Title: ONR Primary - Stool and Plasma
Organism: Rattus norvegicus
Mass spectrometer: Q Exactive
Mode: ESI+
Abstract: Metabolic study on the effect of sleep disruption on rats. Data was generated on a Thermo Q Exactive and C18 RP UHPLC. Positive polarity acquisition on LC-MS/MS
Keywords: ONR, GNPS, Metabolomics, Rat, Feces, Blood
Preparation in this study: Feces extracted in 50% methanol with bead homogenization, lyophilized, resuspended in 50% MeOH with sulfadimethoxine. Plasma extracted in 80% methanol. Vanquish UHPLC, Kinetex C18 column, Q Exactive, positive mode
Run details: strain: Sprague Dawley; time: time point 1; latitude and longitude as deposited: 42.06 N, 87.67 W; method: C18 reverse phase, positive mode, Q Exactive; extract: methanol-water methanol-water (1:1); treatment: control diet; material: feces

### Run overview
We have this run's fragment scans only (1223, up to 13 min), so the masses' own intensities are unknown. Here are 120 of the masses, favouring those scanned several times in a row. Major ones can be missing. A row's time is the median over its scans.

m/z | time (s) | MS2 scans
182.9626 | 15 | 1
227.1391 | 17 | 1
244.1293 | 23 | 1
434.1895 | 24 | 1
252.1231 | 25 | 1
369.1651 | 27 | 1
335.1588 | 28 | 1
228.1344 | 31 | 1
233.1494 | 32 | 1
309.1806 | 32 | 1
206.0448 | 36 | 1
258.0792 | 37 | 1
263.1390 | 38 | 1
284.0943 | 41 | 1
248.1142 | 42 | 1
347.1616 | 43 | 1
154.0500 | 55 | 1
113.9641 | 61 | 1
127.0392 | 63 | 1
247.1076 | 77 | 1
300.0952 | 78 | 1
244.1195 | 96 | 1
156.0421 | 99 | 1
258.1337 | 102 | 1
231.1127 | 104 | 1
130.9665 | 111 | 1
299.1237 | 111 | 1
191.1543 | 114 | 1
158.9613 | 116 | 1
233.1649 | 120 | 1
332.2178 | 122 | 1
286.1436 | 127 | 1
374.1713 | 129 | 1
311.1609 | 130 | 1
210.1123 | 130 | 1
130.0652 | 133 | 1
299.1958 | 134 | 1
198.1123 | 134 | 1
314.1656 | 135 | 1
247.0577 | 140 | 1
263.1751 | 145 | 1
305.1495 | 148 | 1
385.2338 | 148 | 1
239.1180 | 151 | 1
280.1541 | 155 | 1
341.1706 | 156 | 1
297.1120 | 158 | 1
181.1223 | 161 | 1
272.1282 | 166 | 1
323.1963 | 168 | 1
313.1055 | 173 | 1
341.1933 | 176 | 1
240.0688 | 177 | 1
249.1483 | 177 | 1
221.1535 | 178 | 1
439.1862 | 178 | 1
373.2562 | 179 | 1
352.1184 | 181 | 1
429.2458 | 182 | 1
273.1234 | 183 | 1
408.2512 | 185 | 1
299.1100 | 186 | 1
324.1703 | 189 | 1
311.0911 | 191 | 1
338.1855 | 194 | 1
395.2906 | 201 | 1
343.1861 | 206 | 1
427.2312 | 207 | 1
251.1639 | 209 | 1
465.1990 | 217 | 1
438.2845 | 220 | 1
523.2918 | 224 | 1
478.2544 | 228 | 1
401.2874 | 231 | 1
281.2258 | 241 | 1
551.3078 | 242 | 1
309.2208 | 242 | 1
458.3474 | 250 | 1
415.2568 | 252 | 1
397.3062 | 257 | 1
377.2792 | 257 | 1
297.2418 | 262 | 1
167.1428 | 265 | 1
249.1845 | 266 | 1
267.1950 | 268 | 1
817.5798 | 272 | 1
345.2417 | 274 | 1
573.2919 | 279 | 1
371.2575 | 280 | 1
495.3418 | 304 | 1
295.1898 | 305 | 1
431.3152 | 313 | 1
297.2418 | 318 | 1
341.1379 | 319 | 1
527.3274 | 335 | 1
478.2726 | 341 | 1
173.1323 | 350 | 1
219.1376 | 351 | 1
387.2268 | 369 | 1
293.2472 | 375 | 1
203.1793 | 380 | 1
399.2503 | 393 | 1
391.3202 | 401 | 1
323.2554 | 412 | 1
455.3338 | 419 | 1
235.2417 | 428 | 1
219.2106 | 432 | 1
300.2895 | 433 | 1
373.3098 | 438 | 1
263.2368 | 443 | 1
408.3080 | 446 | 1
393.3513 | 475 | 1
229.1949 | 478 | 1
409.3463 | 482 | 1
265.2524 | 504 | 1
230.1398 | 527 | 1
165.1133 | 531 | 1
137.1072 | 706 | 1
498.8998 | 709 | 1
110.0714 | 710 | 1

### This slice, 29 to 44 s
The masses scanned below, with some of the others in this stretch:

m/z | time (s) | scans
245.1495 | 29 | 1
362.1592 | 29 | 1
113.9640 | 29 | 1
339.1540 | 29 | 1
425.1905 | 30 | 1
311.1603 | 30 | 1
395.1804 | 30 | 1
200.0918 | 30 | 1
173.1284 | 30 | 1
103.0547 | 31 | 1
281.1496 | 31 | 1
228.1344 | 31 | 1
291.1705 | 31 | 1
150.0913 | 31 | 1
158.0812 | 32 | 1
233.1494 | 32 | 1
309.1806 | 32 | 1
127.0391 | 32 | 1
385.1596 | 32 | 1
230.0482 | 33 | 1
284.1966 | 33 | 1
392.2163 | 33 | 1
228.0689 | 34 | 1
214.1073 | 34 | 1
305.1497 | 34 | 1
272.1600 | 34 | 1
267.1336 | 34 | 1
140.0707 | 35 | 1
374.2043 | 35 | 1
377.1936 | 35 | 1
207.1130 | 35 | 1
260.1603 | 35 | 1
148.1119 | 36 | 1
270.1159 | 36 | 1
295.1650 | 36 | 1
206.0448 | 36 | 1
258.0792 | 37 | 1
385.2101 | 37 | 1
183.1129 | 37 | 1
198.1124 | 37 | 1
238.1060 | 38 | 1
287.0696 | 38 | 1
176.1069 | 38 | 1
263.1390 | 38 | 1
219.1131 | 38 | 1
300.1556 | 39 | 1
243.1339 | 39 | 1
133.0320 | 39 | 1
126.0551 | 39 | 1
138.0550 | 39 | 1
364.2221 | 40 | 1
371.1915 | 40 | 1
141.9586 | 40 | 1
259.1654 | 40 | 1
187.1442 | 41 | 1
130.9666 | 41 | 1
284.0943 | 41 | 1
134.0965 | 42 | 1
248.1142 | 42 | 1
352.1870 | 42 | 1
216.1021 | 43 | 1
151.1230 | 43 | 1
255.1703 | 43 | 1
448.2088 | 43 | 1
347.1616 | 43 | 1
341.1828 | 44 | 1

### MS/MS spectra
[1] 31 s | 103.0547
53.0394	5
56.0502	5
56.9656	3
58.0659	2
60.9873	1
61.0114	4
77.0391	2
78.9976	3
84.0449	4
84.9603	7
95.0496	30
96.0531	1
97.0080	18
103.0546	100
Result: By mass alone: 77.0391 C6H5+. No formula scored well. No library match.

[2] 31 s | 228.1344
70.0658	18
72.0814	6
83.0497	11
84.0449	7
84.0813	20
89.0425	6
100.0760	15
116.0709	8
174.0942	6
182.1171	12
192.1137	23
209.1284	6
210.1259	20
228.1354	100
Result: Best ion formula, uncertain: C10H18N3O3+. This ion alone may not settle the call. Estimated probability 0.73.
Fragment ions:
70.0658 C4H8N+
72.0814 C4H10N+
83.0497 C5H7O+
84.0449 C4H6NO+
84.0813 C5H10N+
100.0760 C5H10NO+
116.0709 C5H10NO2+
192.1137 C10H14N3O+ loss of 2 H2O
228.1354 C10H18N3O3+ (precursor)

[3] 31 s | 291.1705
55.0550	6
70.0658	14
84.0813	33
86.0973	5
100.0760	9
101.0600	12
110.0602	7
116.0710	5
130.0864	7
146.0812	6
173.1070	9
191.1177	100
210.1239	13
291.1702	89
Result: Best ion formula, uncertain: C16H23N2O3+. Estimated probability 0.65.
Fragment ions:
55.0550 C4H7+
70.0658 C4H8N+
84.0813 C5H10N+
86.0973 C5H12N+
100.0760 C5H10NO+
101.0600 C5H9O2+
110.0602 C6H8NO+
116.0710 C5H10NO2+
130.0864 C6H12NO2+
146.0812 C6H12NO3+
173.1070 C11H13N2+
191.1177 C11H15N2O+
291.1702 C16H23N2O3+ (precursor)

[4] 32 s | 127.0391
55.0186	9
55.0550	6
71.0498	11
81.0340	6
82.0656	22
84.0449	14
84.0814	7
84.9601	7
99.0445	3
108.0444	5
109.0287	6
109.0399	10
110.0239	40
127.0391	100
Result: Mass differences fit H2O to 109.0287, CH2O2 to 81.0340. By mass alone: 109.0287 C6H5O2+, 99.0445 C5H7O2+, 81.0340 C5H5O+, 71.0498 C4H7O+, 55.0550 C4H7+, 55.0186 C3H3O+. No formula scored well. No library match.

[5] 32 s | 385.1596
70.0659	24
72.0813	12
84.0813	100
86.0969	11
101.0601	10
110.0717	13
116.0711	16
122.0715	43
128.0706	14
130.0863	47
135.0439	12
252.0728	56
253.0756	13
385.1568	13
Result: By mass alone: 130.0863 C6H12NO2+, 128.0706 C6H10NO2+, 122.0715 C6H8N3+, 116.0711 C5H10NO2+, 110.0717 C5H8N3+, 101.0601 C5H9O2+, 86.0969 C5H12N+, 84.0813 C5H10N+, 72.0813 C4H10N+, 70.0659 C4H8N+. No formula scored well. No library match.

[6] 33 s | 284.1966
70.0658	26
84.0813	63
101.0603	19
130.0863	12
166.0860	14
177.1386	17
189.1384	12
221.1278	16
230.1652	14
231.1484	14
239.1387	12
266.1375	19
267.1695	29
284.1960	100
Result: Best ion formula, uncertain: C14H26N3O3+. This scan alone may not settle the call. Estimated probability 0.75.
Fragment ions:
70.0658 C4H8N+
84.0813 C5H10N+
101.0603 C5H9O2+
130.0863 C6H12NO2+
166.0860 C9H12NO2+
177.1386 C11H17N2+
189.1384 C12H17N2+
230.1652 C14H20N3+ loss of 3 H2O
239.1387 C12H19N2O3+ loss of C2H7N
284.1960 C14H26N3O3+ (precursor)

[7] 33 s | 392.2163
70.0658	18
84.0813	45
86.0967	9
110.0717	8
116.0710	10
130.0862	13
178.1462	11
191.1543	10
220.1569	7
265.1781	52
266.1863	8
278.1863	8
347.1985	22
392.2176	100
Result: By mass alone: 116.0710 C5H10NO2+, 110.0717 C5H8N3+, 86.0967 C5H12N+, 84.0813 C5H10N+, 70.0658 C4H8N+. No formula scored well. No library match.

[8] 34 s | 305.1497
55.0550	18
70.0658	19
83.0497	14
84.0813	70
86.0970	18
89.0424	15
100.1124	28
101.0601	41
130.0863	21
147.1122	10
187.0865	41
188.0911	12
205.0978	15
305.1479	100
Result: Ranked ion formulas (unconfirmed): C16H21N2O4+ 0.76. Top candidate: [M+H]+ of C16H20N2O4. If C16H21N2O4+: peaks explained: 205.0978 C11H13N2O2+, 187.0865 C11H11N2O+, 147.1122 C6H15N2O2+, 130.0863 C6H12NO2+, 101.0601 C5H9O2+, 100.1124 C6H14N+, 86.0970 C5H12N+, 84.0813 C5H10N+, 83.0497 C5H7O+, 70.0658 C4H8N+, 55.0550 C4H7+. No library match.

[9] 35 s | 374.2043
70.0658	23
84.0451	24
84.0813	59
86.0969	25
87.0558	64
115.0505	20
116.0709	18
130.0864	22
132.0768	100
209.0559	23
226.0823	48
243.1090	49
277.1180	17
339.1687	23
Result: Tentatively Asn-Gln-Ile, CCC(C)C(NC(=O)C(CCC(N)=O)NC(=O)C(N)CC(N)=O)C(=O)O or a related isomer (C15H27N5O6, [M+H]+). Estimated probability 0.51.
Fragment ions:
70.0658 C4H8N+
84.0451 C4H6NO+
84.0813 C5H10N+
86.0969 C5H12N+
87.0558 C3H7N2O+
115.0505 C4H7N2O2+
116.0709 C5H10NO2+
130.0864 C6H12NO2+
132.0768 C4H10N3O2+
226.0823 C9H12N3O4+
243.1090 C9H15N4O4+
277.1180 C14H17N2O4+
Ranked candidates for C15H27N5O6 [M+H]+:
Asn-Gln-Ile, CCC(C)C(NC(=O)C(CCC(N)=O)NC(=O)C(N)CC(N)=O)C(=O)O, p=20%
Asn-Gln-Leu, CC(C)CC(NC(=O)C(CCC(N)=O)NC(=O)C(N)CC(N)=O)C(=O)O, p=11%
none of these, p=69%

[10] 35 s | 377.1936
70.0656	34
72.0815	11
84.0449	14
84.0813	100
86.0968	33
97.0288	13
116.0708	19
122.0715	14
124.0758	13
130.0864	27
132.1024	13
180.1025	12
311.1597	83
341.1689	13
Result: By mass alone: 132.1024 C6H14NO2+, 130.0864 C6H12NO2+, 124.0758 C7H10NO+, 122.0715 C6H8N3+, 116.0708 C5H10NO2+, 97.0288 C5H5O2+, 86.0968 C5H12N+, 84.0813 C5H10N+, 84.0449 C4H6NO+, 72.0815 C4H10N+, 70.0656 C4H8N+. No formula scored well. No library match.

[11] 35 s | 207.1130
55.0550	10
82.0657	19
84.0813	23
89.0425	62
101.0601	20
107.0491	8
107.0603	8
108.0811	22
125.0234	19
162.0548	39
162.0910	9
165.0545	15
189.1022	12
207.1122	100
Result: Best ion formula, uncertain: C11H15N2O2+. The call may need more than this one scan. Estimated probability 0.53.
Fragment ions:
55.0550 C4H7+
82.0657 C5H8N+
84.0813 C5H10N+
101.0601 C5H9O2+
107.0491 C7H7O+
107.0603 C6H7N2+
108.0811 C7H10N+ loss of C4H5NO2
162.0548 C9H8NO2+ loss of C2H7N
162.0910 C10H12NO+ loss of CH3NO
189.1022 C11H13N2O+ loss of H2O
207.1122 C11H15N2O2+ (precursor)

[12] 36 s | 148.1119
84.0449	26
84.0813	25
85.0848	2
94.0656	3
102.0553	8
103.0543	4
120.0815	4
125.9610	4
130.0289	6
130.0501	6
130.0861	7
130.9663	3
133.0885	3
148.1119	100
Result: Ion formula C10H14N+; adduct and structure open. Possibly formed in the source.

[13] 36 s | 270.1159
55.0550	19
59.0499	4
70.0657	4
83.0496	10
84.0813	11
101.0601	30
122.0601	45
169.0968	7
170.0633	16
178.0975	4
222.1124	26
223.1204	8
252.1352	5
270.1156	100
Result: Mass differences fit CH4S to 222.1124. Ranked ion formulas (unconfirmed): C13H20NO3S+ 0.74. Top candidate: [M+H]+ of C13H19NO3S. If C13H20NO3S+: assigned product ions: 222.1124 C12H16NO3+, 170.0633 C8H12NOS+, 122.0601 C7H8NO+, 101.0601 C5H9O2+, 84.0813 C5H10N+, 83.0496 C5H7O+, 70.0657 C4H8N+, 59.0499 C3H7O+, 55.0550 C4H7+. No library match.

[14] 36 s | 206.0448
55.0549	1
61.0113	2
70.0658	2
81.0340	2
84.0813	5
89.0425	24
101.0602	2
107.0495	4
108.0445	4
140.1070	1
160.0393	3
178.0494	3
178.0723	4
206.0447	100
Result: Best ion formula, uncertain: C10H8NO4+. This scan alone may not settle the call.

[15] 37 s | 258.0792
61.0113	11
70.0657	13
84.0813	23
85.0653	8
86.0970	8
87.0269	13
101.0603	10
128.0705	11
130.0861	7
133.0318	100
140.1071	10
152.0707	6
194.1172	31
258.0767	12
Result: Ranked ion formulas (unconfirmed): C11H16NO4S+ 0.85. Top candidate: [M+H]+ of C11H15NO4S. If C11H16NO4S+: fragment formulas: 194.1172 C11H16NO2+, 152.0707 C8H10NO2+, 140.1071 C8H14NO+, 133.0318 C5H9O2S+, 130.0861 C6H12NO2+, 128.0705 C6H10NO2+, 101.0603 C5H9O2+, 87.0269 C4H7S+, 86.0970 C5H12N+, 85.0653 C5H9O+, 84.0813 C5H10N+, 70.0657 C4H8N+, 61.0113 C2H5S+. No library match.

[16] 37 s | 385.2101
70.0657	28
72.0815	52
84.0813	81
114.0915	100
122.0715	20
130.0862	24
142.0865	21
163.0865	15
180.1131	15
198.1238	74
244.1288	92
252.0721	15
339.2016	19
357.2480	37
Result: By mass alone: 142.0865 C7H12NO2+, 122.0715 C6H8N3+, 114.0915 C6H12NO+, 84.0813 C5H10N+, 72.0815 C4H10N+, 70.0657 C4H8N+. No formula scored well. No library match.

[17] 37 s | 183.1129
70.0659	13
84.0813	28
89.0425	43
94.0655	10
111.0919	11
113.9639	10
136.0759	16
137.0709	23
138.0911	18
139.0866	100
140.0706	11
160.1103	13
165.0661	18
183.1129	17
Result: Best ion formula, uncertain: C9H15N2O2+. Estimated probability 0.69.
Fragment ions:
70.0659 C4H8N+
84.0813 C5H10N+ loss of C4H5NO2
94.0655 C6H8N+ loss of C3H7NO2
111.0919 C6H11N2+ loss of C3H4O2
136.0759 C8H10NO+ loss of CH5NO
137.0709 C7H9N2O+ loss of C2H6O
138.0911 C8H12NO+ loss of CH3NO
139.0866 C7H11N2O+ loss of C2H4O
140.0706 C7H10NO2+ loss of C2H5N
183.1129 C9H15N2O2+ (precursor)

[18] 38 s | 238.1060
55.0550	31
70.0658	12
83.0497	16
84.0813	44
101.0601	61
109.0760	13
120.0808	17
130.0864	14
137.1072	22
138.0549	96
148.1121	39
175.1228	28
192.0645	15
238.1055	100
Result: Mass differences fit C2H6O to 192.0645. By mass alone: 148.1121 C10H14N+, 138.0549 C7H8NO2+, 130.0864 C6H12NO2+, 120.0808 C8H10N+, 109.0760 C6H9N2+, 101.0601 C5H9O2+, 84.0813 C5H10N+, 83.0497 C5H7O+, 70.0658 C4H8N+. No formula scored well. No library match.

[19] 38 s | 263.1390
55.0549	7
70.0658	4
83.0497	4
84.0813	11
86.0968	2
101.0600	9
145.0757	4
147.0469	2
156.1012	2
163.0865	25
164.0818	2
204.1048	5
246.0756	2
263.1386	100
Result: Ion formula C14H19N2O3+; adduct and structure open. This scan alone may not settle the call. Estimated probability 0.93.
Fragment ions:
55.0549 C4H7+
70.0658 C4H8N+
83.0497 C5H7O+
84.0813 C5H10N+
86.0968 C5H12N+
101.0600 C5H9O2+
145.0757 C9H9N2+
156.1012 C8H14NO2+
163.0865 C9H11N2O+
263.1386 C14H19N2O3+ (precursor)

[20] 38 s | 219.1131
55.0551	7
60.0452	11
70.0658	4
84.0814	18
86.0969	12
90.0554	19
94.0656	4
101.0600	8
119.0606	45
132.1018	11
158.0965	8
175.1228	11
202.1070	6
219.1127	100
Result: Best ion formula, uncertain: C12H15N2O2+. Estimated probability 0.53.
Fragment ions:
55.0551 C4H7+
60.0452 C2H6NO+
70.0658 C4H8N+
84.0814 C5H10N+
90.0554 C3H8NO2+
94.0656 C6H8N+
101.0600 C5H9O2+
119.0606 C7H7N2+
158.0965 C11H12N+ loss of CH3NO2
175.1228 C11H15N2+ loss of CO2
219.1127 C12H15N2O2+ (precursor)

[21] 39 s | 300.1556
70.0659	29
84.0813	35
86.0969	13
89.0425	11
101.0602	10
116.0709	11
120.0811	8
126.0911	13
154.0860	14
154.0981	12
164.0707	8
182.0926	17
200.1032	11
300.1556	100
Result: Best ion formula, uncertain: C13H22N3O5+. This ion alone may not settle the call. Estimated probability 0.85.
Fragment ions:
70.0659 C4H8N+
84.0813 C5H10N+
86.0969 C5H12N+
101.0602 C5H9O2+
116.0709 C5H10NO2+
120.0811 C8H10N+
126.0911 C7H12NO+
154.0860 C8H12NO2+
154.0981 C7H12N3O+
164.0707 C9H10NO2+
182.0926 C8H12N3O2+
200.1032 C8H14N3O3+
300.1556 C13H22N3O5+ (precursor)

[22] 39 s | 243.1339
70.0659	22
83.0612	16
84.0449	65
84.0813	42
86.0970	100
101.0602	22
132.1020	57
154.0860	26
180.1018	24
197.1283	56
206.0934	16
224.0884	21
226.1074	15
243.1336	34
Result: Ion formula C11H19N2O4+; adduct and structure open. Estimated probability 1.00.
Fragment ions:
70.0659 C4H8N+
83.0612 C4H7N2+
84.0449 C4H6NO+
84.0813 C5H10N+
86.0970 C5H12N+
101.0602 C5H9O2+
132.1020 C6H14NO2+
154.0860 C8H12NO2+ loss of C3H7NO2
180.1018 C10H14NO2+ loss of CH5NO2
197.1283 C10H17N2O2+ loss of CH2O2
226.1074 C11H16NO4+ loss of NH3
243.1336 C11H19N2O4+ (precursor)

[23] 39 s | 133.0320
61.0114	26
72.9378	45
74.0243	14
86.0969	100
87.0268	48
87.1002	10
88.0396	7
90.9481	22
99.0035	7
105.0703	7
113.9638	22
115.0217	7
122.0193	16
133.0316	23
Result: Mass differences fit CH2O2 to 87.0268. No formula scored well. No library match.

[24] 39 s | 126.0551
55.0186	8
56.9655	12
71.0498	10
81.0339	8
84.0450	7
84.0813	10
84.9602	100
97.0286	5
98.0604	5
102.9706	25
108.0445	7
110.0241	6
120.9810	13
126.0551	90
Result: Best ion formula, uncertain: C6H8NO2+. Much of the strong signal is not assigned to this ion.

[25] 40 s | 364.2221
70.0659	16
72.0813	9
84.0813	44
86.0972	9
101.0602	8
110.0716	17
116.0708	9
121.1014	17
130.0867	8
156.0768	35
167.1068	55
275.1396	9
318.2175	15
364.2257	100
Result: Best ion formula, uncertain: C19H30N3O4+. Estimated probability 0.82.
Fragment ions:
70.0659 C4H8N+
72.0813 C4H10N+
84.0813 C5H10N+
86.0972 C5H12N+
101.0602 C5H9O2+
110.0716 C5H8N3+
116.0708 C5H10NO2+
121.1014 C9H13+
130.0867 C6H12NO2+
156.0768 C6H10N3O2+
167.1068 C10H15O2+
275.1396 C15H19N2O3+ loss of C4H11NO
318.2175 C18H28N3O2+ loss of CH2O2
364.2257 C19H30N3O4+ (precursor)

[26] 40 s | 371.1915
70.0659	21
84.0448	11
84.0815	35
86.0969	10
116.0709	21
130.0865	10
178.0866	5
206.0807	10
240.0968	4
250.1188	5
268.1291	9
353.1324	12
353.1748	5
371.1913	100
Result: Best ion formula, uncertain: C16H27N4O6+. This ion alone may not settle the call. Estimated probability 0.77.
Fragment ions:
70.0659 C4H8N+
84.0448 C4H6NO+
84.0815 C5H10N+
86.0969 C5H12N+
116.0709 C5H10NO2+
130.0865 C6H12NO2+
178.0866 C10H12NO2+
206.0807 C11H12NO3+
250.1188 C12H16N3O3+
268.1291 C12H18N3O4+
371.1913 C16H27N4O6+ (precursor)

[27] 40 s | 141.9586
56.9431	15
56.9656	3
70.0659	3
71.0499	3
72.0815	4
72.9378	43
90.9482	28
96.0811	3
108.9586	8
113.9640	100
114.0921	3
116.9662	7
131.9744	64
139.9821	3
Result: Reads as inorganic or metal-containing ion. Estimated probability 0.80.

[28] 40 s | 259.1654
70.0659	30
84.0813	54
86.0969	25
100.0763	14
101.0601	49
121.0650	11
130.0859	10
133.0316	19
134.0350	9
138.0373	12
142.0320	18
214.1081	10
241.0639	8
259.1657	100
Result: Best ion formula, uncertain: C12H23N2O4+. Estimated probability 0.78.
Fragment ions:
70.0659 C4H8N+
84.0813 C5H10N+
86.0969 C5H12N+
100.0763 C5H10NO+
101.0601 C5H9O2+
121.0650 C8H9O+
130.0859 C6H12NO2+
214.1081 C10H16NO4+ loss of C2H7N
259.1657 C12H23N2O4+ (precursor)

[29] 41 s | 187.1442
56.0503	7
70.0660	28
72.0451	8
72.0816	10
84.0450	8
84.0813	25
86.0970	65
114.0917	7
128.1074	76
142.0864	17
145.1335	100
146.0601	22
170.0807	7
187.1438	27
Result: C9H19N2O2+; most likely C9H18N2O2 as [M+H]+. No structure assigned. Estimated probability 0.93.
Fragment ions:
56.0503 C3H6N+
70.0660 C4H8N+
72.0451 C3H6NO+
72.0816 C4H10N+
84.0450 C4H6NO+
84.0813 C5H10N+
86.0970 C5H12N+
114.0917 C6H12NO+ loss of C3H7NO
128.1074 C7H14NO+ loss of C2H5NO
142.0864 C7H12NO2+ loss of C2H7N
145.1335 C7H17N2O+ loss of C2H2O
187.1438 C9H19N2O2+ (precursor)
Ranked candidates for C9H18N2O2 [M+H]+:
N-(5-acetamidopentyl)acetamide, CC(=O)NCCCCCNC(C)=O, p=14%
N-(4-acetamidobutyl)propanamide, CCC(=O)NCCCCNC(C)=O (in silico), p=5%
none of these, p=81%

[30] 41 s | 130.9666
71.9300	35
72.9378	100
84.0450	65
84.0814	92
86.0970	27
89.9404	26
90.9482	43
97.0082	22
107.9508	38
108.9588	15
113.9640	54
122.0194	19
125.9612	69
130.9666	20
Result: Reads as inorganic or metal-containing ion. Estimated probability 0.80.

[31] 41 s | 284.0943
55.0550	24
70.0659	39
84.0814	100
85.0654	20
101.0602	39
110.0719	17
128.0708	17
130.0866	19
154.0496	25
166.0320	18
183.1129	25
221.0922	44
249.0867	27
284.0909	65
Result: By mass alone: 130.0866 C6H12NO2+, 128.0708 C6H10NO2+, 101.0602 C5H9O2+, 85.0654 C5H9O+, 84.0814 C5H10N+, 70.0659 C4H8N+. No formula scored well. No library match.

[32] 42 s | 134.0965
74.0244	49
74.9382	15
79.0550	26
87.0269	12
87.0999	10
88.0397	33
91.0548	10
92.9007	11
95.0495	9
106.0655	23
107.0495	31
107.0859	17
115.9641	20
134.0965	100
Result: Best ion formula, uncertain: C9H12N+. This ion alone may not settle the call.

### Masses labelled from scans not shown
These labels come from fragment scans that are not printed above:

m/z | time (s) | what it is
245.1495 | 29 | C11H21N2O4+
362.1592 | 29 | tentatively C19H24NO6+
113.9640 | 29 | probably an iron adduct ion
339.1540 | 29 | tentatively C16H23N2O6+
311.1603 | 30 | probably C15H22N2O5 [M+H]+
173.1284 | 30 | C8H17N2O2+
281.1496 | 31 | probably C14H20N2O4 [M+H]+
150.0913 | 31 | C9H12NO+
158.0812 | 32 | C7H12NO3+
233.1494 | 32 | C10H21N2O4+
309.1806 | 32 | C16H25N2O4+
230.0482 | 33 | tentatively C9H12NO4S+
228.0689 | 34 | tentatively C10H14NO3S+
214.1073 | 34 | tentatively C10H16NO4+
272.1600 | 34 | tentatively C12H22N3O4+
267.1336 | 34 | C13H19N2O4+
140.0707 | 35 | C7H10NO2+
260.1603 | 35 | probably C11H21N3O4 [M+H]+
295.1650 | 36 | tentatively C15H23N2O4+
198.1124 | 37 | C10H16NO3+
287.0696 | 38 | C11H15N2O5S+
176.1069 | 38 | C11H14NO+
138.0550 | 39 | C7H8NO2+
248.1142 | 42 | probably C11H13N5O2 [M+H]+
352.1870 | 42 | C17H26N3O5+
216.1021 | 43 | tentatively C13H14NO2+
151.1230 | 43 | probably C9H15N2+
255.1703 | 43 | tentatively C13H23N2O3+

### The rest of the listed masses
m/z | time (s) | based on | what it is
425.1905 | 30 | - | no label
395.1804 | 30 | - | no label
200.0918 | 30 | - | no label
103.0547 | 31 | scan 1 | no label
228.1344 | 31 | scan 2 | tentatively C10H18N3O3+
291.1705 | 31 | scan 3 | tentatively C16H23N2O3+
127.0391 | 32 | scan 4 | no label
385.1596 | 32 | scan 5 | no label
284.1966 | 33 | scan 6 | tentatively C14H26N3O3+
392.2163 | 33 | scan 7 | no label
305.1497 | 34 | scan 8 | no label
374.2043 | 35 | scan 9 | tentatively Asn-Gln-Ile or an isomer, C15H27N5O6 [M+H]+
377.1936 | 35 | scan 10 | no label
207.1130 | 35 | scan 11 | tentatively C11H15N2O2+
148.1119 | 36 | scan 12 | probably C10H14N+
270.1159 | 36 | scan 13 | no label
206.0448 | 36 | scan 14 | tentatively C10H8NO4+
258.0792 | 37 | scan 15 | no label
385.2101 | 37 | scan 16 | no label
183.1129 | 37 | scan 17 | tentatively C9H15N2O2+
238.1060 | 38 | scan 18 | no label
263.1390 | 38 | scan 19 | probably C14H19N2O3+
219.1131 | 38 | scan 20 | tentatively C12H15N2O2+
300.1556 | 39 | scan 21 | tentatively C13H22N3O5+
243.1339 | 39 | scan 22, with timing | probably [M+H-NH3]+ of the molecule that gives 260.1603 (C11H21N3O4)
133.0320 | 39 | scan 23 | no label
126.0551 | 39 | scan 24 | tentatively C6H8NO2+ (the spectrum may be mixed)
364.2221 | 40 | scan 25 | tentatively C19H30N3O4+
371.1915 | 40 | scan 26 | tentatively C16H27N4O6+
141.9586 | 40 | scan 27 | probably an inorganic or metal-containing ion
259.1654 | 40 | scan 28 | tentatively C12H23N2O4+
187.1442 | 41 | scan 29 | probably C9H18N2O2 [M+H]+
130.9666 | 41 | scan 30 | probably an inorganic or metal-containing ion
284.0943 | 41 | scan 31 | no label
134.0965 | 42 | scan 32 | tentatively C9H12N+
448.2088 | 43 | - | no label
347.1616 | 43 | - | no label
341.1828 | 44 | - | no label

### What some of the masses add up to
- At 35 s, 2 masses probably come from one molecule, C11H21N3O4: 260.1603 [M+H]+ and 243.1339 [M+H-NH3]+.